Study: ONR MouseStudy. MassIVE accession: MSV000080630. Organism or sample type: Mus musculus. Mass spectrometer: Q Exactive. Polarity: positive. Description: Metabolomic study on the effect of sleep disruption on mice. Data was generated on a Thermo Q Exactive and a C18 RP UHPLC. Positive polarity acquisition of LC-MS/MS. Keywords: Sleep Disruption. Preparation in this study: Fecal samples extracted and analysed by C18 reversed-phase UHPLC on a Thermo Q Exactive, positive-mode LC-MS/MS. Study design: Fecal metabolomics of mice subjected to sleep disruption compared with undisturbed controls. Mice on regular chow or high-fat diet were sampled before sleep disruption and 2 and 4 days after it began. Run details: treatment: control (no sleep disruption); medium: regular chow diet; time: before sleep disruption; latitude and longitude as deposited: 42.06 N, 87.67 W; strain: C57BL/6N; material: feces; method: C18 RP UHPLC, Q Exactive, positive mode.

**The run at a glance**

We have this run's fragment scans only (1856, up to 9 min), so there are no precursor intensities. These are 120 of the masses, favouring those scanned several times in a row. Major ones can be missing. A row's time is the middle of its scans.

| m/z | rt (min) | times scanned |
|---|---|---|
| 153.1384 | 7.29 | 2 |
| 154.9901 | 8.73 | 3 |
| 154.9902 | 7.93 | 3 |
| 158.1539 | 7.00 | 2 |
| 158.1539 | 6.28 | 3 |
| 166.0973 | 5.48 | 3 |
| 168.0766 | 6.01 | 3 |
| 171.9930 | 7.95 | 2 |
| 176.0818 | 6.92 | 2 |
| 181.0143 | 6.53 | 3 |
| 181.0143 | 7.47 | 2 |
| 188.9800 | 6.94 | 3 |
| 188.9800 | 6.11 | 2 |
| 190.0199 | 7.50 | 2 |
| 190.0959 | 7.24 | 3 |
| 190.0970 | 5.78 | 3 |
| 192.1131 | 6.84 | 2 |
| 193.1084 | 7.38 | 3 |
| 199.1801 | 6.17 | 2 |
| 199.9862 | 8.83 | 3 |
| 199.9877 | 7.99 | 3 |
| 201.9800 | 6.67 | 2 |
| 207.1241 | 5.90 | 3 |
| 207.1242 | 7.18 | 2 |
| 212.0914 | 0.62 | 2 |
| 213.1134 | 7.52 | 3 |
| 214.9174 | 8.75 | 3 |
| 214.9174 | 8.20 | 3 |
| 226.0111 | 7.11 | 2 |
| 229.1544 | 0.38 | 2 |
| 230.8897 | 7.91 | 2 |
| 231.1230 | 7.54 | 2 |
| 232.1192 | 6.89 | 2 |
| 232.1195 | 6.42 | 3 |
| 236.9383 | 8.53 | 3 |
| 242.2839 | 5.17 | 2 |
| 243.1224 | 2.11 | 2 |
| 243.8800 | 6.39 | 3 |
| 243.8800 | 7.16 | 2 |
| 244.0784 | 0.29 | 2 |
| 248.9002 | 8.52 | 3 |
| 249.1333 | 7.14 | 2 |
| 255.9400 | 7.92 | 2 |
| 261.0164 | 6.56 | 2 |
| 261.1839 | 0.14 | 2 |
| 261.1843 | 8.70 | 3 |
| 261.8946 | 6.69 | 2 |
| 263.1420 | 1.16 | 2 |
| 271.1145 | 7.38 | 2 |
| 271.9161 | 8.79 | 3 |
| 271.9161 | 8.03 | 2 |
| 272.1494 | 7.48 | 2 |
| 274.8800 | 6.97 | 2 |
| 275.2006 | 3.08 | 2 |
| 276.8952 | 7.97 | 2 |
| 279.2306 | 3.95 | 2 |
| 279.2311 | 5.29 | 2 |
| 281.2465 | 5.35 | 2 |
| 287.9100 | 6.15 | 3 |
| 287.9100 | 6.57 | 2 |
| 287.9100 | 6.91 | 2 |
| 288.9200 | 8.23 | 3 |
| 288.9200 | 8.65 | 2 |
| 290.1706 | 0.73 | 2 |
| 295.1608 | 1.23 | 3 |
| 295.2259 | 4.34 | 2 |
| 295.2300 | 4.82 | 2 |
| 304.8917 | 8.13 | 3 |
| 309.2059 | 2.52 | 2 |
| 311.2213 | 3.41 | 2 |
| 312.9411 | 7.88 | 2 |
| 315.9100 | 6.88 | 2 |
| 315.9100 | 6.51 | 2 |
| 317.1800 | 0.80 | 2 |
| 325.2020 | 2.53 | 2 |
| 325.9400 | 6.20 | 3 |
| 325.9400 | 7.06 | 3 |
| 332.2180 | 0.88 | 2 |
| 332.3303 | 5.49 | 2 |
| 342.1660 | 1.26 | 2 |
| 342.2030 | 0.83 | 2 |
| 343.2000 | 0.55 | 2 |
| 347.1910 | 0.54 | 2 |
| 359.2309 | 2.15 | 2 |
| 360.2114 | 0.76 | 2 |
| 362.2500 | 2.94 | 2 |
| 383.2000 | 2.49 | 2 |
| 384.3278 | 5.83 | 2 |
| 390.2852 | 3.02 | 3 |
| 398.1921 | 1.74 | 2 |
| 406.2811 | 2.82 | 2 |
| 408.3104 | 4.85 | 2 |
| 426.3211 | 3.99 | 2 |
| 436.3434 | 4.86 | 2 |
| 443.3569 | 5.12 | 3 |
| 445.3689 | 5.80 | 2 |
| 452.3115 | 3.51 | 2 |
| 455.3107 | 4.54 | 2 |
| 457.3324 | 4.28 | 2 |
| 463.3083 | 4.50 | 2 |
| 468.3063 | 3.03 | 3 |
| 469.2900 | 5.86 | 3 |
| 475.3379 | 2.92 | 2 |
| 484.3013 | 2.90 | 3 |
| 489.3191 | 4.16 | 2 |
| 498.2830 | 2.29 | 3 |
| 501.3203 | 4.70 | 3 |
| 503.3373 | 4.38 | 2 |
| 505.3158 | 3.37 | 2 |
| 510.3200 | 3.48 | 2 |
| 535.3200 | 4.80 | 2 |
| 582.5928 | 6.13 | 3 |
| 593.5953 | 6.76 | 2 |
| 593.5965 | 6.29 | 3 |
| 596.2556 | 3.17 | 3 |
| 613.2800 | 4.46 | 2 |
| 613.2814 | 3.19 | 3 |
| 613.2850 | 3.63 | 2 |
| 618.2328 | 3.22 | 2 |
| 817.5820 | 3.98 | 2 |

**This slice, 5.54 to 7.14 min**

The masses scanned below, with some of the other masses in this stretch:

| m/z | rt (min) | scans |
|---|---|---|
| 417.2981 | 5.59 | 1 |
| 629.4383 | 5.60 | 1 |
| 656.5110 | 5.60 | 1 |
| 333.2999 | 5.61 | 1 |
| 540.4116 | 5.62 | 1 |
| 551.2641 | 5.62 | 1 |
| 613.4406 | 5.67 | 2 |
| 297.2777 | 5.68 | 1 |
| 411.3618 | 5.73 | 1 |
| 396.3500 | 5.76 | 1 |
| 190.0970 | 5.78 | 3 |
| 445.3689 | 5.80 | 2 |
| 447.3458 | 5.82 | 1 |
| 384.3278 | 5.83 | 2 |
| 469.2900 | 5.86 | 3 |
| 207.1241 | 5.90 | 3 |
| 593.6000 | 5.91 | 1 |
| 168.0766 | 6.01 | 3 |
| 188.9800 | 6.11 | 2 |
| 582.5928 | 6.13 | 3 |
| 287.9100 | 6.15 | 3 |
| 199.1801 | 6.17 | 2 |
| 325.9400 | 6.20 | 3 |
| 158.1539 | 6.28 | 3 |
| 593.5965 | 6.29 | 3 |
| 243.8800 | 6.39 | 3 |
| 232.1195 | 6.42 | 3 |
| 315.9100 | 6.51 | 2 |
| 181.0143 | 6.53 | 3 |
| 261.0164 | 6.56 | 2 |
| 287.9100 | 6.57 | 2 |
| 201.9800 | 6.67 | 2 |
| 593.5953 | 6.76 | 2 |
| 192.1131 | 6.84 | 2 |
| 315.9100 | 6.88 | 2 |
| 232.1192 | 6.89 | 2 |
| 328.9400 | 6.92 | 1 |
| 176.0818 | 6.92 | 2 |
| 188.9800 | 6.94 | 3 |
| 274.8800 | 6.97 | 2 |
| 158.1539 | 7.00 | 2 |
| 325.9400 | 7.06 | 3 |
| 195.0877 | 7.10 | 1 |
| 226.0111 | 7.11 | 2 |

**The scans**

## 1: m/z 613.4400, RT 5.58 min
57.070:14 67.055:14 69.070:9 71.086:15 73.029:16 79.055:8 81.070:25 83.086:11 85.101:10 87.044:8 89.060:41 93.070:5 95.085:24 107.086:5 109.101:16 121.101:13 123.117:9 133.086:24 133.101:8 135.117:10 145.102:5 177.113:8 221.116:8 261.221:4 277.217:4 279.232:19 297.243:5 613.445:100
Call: C36H62NaO6+; most likely C36H62O6 as [M+Na]+. No structure assigned.
Peaks:
57.070 = C4H9+
67.055 = C5H7+
69.070 = C5H9+
71.086 = C5H11+
73.029 = C3H5O2+
79.055 = C6H7+
81.070 = C6H9+
83.086 = C6H11+
85.101 = C6H13+
87.044 = C4H7O2+
93.070 = C7H9+
95.085 = C7H11+
107.086 = C8H11+
109.101 = C8H13+
123.117 = C9H15+
133.101 = C10H13+
135.117 = C10H15+
145.102 = C11H13+
261.221 = C18H29O+
277.217 = C18H29O2+
279.232 = C18H31O2+
297.243 = C18H33O3+
613.445 = C36H62NaO6+ (precursor)

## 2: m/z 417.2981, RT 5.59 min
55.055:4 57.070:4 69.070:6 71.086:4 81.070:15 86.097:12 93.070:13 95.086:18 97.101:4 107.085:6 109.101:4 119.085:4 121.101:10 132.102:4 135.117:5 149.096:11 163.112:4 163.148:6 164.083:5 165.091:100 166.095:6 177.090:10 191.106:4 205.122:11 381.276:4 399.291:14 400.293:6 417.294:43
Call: Ranked ion formulas (unconfirmed): C21H41N2O6+, score 0.10. By mass alone: 163.148 C12H19+, 135.117 C10H15+, 107.085 C8H11+, 95.086 C7H11+, 93.070 C7H9+, 86.097 C5H12N+, 81.070 C6H9+, 69.070 C5H9+.

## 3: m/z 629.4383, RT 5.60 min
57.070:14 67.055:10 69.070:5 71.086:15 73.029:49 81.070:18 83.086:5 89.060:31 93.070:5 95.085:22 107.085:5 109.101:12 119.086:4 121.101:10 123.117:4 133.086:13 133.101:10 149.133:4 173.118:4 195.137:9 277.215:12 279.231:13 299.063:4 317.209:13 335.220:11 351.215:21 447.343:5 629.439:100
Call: By mass alone: 149.133 C11H17+, 133.101 C10H13+, 123.117 C9H15+, 119.086 C9H11+, 109.101 C8H13+, 107.085 C8H11+, 95.085 C7H11+, 93.070 C7H9+, 89.060 C4H9O2+, 83.086 C6H11+, 81.070 C6H9+, 73.029 C3H5O2+, 71.086 C5H11+, 69.070 C5H9+, 67.055 C5H7+, 57.070 C4H9+. Often a marker: 89.060 (polyethylene glycol unit); isomers are possible.

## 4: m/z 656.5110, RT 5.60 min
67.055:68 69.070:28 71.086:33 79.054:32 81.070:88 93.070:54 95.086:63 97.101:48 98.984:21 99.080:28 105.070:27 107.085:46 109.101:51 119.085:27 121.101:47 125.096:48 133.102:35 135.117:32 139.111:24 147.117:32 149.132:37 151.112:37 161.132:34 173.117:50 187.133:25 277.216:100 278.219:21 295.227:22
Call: C37H70NO8+; most likely C37H66O8 as [M+NH4]+. No structure assigned. This scan alone may not settle the call.
Peaks:
67.055 = C5H7+
69.070 = C5H9+
71.086 = C5H11+
79.054 = C6H7+
81.070 = C6H9+
93.070 = C7H9+
95.086 = C7H11+
97.101 = C7H13+
99.080 = C6H11O+
105.070 = C8H9+
107.085 = C8H11+
109.101 = C8H13+
119.085 = C9H11+
125.096 = C8H13O+
133.102 = C10H13+
135.117 = C10H15+
139.111 = C9H15O+
147.117 = C11H15+
149.132 = C11H17+
151.112 = C10H15O+
161.132 = C12H17+
173.117 = C9H17O3+
187.133 = C10H19O3+
277.216 = C18H29O2+
295.227 = C18H31O3+

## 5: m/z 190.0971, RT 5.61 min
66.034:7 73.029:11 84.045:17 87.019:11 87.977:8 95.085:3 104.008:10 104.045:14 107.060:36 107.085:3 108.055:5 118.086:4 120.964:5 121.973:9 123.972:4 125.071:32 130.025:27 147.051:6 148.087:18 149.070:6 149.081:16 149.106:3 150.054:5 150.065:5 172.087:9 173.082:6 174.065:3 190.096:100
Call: Best ion formula, uncertain: C10H12N3O+. This scan alone may not settle the call.

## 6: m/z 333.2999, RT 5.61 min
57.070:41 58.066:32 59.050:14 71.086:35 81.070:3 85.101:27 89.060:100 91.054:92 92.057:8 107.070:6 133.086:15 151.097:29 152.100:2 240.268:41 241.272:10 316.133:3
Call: Tentatively 2-[2-(2-tridecoxyethoxy)ethoxy]ethanol, CCCCCCCCCCCCCOCCOCCOCCO or a related isomer (C19H40O4, [M+H]+).
Peaks:
57.070 = C4H9+
59.050 = C3H7O+
71.086 = C5H11+
85.101 = C6H13+
91.054 = C7H7+
107.070 = C4H11O3+
151.097 = C6H15O4+

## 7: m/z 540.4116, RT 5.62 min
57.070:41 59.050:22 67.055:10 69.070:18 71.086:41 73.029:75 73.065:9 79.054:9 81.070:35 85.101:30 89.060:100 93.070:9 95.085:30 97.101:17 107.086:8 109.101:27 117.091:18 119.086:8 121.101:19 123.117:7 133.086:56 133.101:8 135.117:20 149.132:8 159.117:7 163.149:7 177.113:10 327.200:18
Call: C27H58NO9+; most likely C27H54O9 as [M+NH4]+. No structure assigned.
Possible structures for C27H54O9 [M+NH4]+ (probability):
CCCCCCCCCCCCC(=O)OCCOCCOCCOCCOCCOCCOCCO (in silico) 12%
not listed 88%
Peaks:
57.070 = C4H9+
59.050 = C3H7O+
67.055 = C5H7+
69.070 = C5H9+
71.086 = C5H11+
73.029 = C3H5O2+
73.065 = C4H9O+
79.054 = C6H7+
81.070 = C6H9+
85.101 = C6H13+
89.060 = C4H9O2+
93.070 = C7H9+
95.085 = C7H11+
97.101 = C7H13+
107.086 = C8H11+
109.101 = C8H13+
117.091 = C6H13O2+
119.086 = C9H11+
123.117 = C9H15+
133.086 = C6H13O3+
133.101 = C10H13+
135.117 = C10H15+
149.132 = C11H17+
159.117 = C12H15+
163.149 = C12H19+
177.113 = C8H17O4+
327.200 = C14H31O8+

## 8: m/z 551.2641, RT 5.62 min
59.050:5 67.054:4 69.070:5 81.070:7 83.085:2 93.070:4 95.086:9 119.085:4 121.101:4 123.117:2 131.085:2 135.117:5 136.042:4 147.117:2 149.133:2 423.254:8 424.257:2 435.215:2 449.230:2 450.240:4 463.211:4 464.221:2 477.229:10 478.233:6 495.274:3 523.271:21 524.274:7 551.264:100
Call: Best ion formula, uncertain: C30H40NaO8+. This scan alone may not settle the call.
Peaks:
59.050 = C3H7O+
67.054 = C5H7+
69.070 = C5H9+
81.070 = C6H9+
83.085 = C6H11+
93.070 = C7H9+
95.086 = C7H11+
119.085 = C9H11+
123.117 = C9H15+
131.085 = C10H11+
135.117 = C10H15+
147.117 = C11H15+
149.133 = C11H17+
477.229 = C29H33O6+
551.264 = C30H40NaO8+ (precursor)

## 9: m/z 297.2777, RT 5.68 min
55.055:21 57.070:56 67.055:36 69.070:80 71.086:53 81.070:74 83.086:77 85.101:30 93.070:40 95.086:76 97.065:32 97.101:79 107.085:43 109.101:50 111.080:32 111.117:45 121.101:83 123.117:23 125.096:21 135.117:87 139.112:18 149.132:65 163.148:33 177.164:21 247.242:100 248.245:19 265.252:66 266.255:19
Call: Ion formula C19H37O2+; adduct and structure open.
Peaks:
55.055 = C4H7+
57.070 = C4H9+
67.055 = C5H7+
69.070 = C5H9+
71.086 = C5H11+
81.070 = C6H9+
83.086 = C6H11+
85.101 = C6H13+
93.070 = C7H9+
95.086 = C7H11+
97.065 = C6H9O+
97.101 = C7H13+
107.085 = C8H11+
109.101 = C8H13+
111.080 = C7H11O+
111.117 = C8H15+
123.117 = C9H15+
125.096 = C8H13O+
135.117 = C10H15+
139.112 = C9H15O+
149.132 = C11H17+
163.148 = C12H19+
247.242 = C18H31+
265.252 = C18H33O+

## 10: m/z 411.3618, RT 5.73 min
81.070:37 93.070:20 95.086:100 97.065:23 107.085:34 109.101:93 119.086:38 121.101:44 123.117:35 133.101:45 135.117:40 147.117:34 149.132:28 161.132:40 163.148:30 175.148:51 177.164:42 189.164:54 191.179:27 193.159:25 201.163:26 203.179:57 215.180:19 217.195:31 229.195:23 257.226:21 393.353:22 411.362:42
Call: Ion formula C29H47O+; adduct and structure open.
Peaks:
81.070 = C6H9+
93.070 = C7H9+
95.086 = C7H11+
97.065 = C6H9O+
107.085 = C8H11+
109.101 = C8H13+
119.086 = C9H11+
123.117 = C9H15+
133.101 = C10H13+
135.117 = C10H15+
147.117 = C11H15+
149.132 = C11H17+
161.132 = C12H17+
163.148 = C12H19+
175.148 = C13H19+
177.164 = C13H21+
189.164 = C14H21+
191.179 = C14H23+
193.159 = C13H21O+
201.163 = C15H21+
203.179 = C15H23+
215.180 = C16H23+
217.195 = C16H25+
229.195 = C17H25+
257.226 = C19H29+
393.353 = C29H45+
411.362 = C29H47O+ (precursor)

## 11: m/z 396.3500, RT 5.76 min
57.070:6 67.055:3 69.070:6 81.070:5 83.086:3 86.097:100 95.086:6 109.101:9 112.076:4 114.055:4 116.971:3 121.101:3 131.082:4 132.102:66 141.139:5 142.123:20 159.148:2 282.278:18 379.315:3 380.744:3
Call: C24H46NO3+; most likely C24H45NO3 as [M+H]+. No structure assigned. Likely class: Carboxylic acids and derivatives.
Peaks:
57.070 = C4H9+
69.070 = C5H9+
81.070 = C6H9+
86.097 = C5H12N+
95.086 = C7H11+
109.101 = C8H13+
132.102 = C6H14NO2+
142.123 = C8H16NO+
282.278 = C18H36NO+

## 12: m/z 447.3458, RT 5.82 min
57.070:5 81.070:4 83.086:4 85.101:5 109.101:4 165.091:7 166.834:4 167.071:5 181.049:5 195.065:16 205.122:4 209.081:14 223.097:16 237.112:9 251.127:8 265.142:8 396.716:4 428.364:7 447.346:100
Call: Ion formula C28H47O4+; adduct and structure open.
Peaks:
57.070 = C4H9+
81.070 = C6H9+
83.086 = C6H11+
85.101 = C6H13+
109.101 = C8H13+
165.091 = C10H13O2+
167.071 = C9H11O3+
181.049 = C9H9O4+
195.065 = C10H11O4+
205.122 = C13H17O2+
209.081 = C11H13O4+
223.097 = C12H15O4+
237.112 = C13H17O4+
251.127 = C14H19O4+
265.142 = C15H21O4+
447.346 = C28H47O4+ (precursor)

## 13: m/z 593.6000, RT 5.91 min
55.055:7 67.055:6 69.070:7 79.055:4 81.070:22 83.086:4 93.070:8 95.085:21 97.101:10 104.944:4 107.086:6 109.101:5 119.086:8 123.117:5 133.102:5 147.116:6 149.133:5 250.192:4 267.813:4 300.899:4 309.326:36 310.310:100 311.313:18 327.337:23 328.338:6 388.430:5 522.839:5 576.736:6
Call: C38H77N2O2+; most likely C38H76N2O2 as [M+H]+. No structure assigned.
Possible structures for C38H76N2O2 [M+H]+ (probability):
CCCCCCCCCCCCCCCCCC(=O)NCCNC(=O)CCCCCCCCCCCCCCCCC 53%
N-(2-aminoethyl)-N-octadecanoyloctadecanamide, CCCCCCCCCCCCCCCCCC(=O)N(CCN)C(=O)CCCCCCCCCCCCCCCCC 4%
not listed 43%
Peaks:
55.055 = C4H7+
67.055 = C5H7+
69.070 = C5H9+
81.070 = C6H9+
83.086 = C6H11+
93.070 = C7H9+
95.085 = C7H11+
97.101 = C7H13+
107.086 = C8H11+
109.101 = C8H13+
119.086 = C9H11+
123.117 = C9H15+
133.102 = C10H13+
147.116 = C11H15+
149.133 = C11H17+
309.326 = C20H41N2+
310.310 = C20H40NO+
327.337 = C20H43N2O+

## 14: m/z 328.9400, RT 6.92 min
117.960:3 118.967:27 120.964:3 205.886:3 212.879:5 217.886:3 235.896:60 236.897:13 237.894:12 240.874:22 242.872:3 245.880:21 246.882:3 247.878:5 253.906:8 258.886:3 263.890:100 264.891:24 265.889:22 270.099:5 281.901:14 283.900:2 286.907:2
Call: Reads as inorganic or metal-containing ion.

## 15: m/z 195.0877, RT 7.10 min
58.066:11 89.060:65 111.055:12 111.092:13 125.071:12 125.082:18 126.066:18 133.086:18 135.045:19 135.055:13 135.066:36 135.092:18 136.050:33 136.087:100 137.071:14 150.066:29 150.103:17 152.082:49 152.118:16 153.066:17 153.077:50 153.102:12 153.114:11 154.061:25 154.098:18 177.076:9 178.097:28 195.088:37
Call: C8H11N4O2+; most likely C8H10N4O2 as [M+H]+. No structure assigned.
Possible structures for C8H10N4O2 [M+H]+ (probability):
CC(=O)Nc1cc(NC(C)=O)ncn1 10%
not listed 90%
Peaks:
58.066 = C3H8N+
111.055 = C5H7N2O+
111.092 = C6H11N2+
125.071 = C6H9N2O+
125.082 = C5H9N4+
126.066 = C5H8N3O+
135.055 = C7H7N2O+
135.066 = C6H7N4+
136.050 = C6H6N3O+
136.087 = C7H10N3+
137.071 = C7H9N2O+
150.066 = C7H8N3O+
152.082 = C7H10N3O+
153.066 = C7H9N2O2+
153.077 = C6H9N4O+
154.061 = C6H8N3O2+
177.076 = C8H9N4O+
195.088 = C8H11N4O2+ (precursor)

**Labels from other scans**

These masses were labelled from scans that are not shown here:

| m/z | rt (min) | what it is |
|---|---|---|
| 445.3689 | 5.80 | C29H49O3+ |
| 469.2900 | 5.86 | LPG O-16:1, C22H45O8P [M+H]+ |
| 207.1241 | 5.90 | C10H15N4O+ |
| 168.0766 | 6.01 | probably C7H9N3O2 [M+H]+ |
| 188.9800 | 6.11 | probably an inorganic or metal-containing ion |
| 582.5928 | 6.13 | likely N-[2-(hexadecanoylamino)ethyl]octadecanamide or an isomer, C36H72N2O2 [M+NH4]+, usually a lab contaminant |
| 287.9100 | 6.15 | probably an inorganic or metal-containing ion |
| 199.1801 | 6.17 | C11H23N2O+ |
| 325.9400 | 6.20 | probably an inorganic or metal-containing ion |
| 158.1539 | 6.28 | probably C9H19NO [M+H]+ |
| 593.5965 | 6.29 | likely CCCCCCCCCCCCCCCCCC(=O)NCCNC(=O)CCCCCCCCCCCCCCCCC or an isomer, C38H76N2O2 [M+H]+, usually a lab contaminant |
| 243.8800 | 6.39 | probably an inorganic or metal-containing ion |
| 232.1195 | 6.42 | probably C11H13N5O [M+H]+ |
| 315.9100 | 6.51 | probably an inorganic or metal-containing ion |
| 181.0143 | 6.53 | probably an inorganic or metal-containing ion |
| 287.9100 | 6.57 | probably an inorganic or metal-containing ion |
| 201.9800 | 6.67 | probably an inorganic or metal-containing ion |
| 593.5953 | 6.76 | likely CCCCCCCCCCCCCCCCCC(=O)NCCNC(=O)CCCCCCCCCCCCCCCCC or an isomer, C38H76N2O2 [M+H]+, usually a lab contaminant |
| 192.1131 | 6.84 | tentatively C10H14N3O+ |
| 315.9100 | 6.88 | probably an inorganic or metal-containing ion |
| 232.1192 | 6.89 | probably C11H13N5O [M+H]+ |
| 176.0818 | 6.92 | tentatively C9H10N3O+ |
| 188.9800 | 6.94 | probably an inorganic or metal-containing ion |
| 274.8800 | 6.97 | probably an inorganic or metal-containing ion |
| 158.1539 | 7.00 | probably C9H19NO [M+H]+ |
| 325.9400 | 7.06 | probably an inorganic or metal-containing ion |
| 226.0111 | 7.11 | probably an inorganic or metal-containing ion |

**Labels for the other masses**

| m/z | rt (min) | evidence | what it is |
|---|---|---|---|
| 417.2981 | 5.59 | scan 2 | no label |
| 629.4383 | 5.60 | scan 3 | no label |
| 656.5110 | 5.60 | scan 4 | probably C37H66O8 [M+NH4]+ |
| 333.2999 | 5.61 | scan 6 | tentatively 2-[2-(2-tridecoxyethoxy)ethoxy]ethanol or an isomer, C19H40O4 [M+H]+, usually a lab contaminant |
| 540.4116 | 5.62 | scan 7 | probably C27H54O9 [M+NH4]+ |
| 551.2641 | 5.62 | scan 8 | tentatively C30H40NaO8+ |
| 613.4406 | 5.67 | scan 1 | probably C36H62O6 [M+Na]+ |
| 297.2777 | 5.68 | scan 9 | C19H37O2+ |
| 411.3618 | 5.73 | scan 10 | C29H47O+ |
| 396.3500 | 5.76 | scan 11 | probably C24H45NO3 [M+H]+ |
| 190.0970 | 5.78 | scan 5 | tentatively C10H12N3O+ |
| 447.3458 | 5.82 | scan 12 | C28H47O4+ |
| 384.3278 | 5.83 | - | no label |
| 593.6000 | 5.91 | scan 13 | probably C38H76N2O2 [M+H]+ |
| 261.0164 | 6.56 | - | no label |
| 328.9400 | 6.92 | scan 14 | probably an inorganic or metal-containing ion |
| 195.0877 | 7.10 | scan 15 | probably C8H10N4O2 [M+H]+ |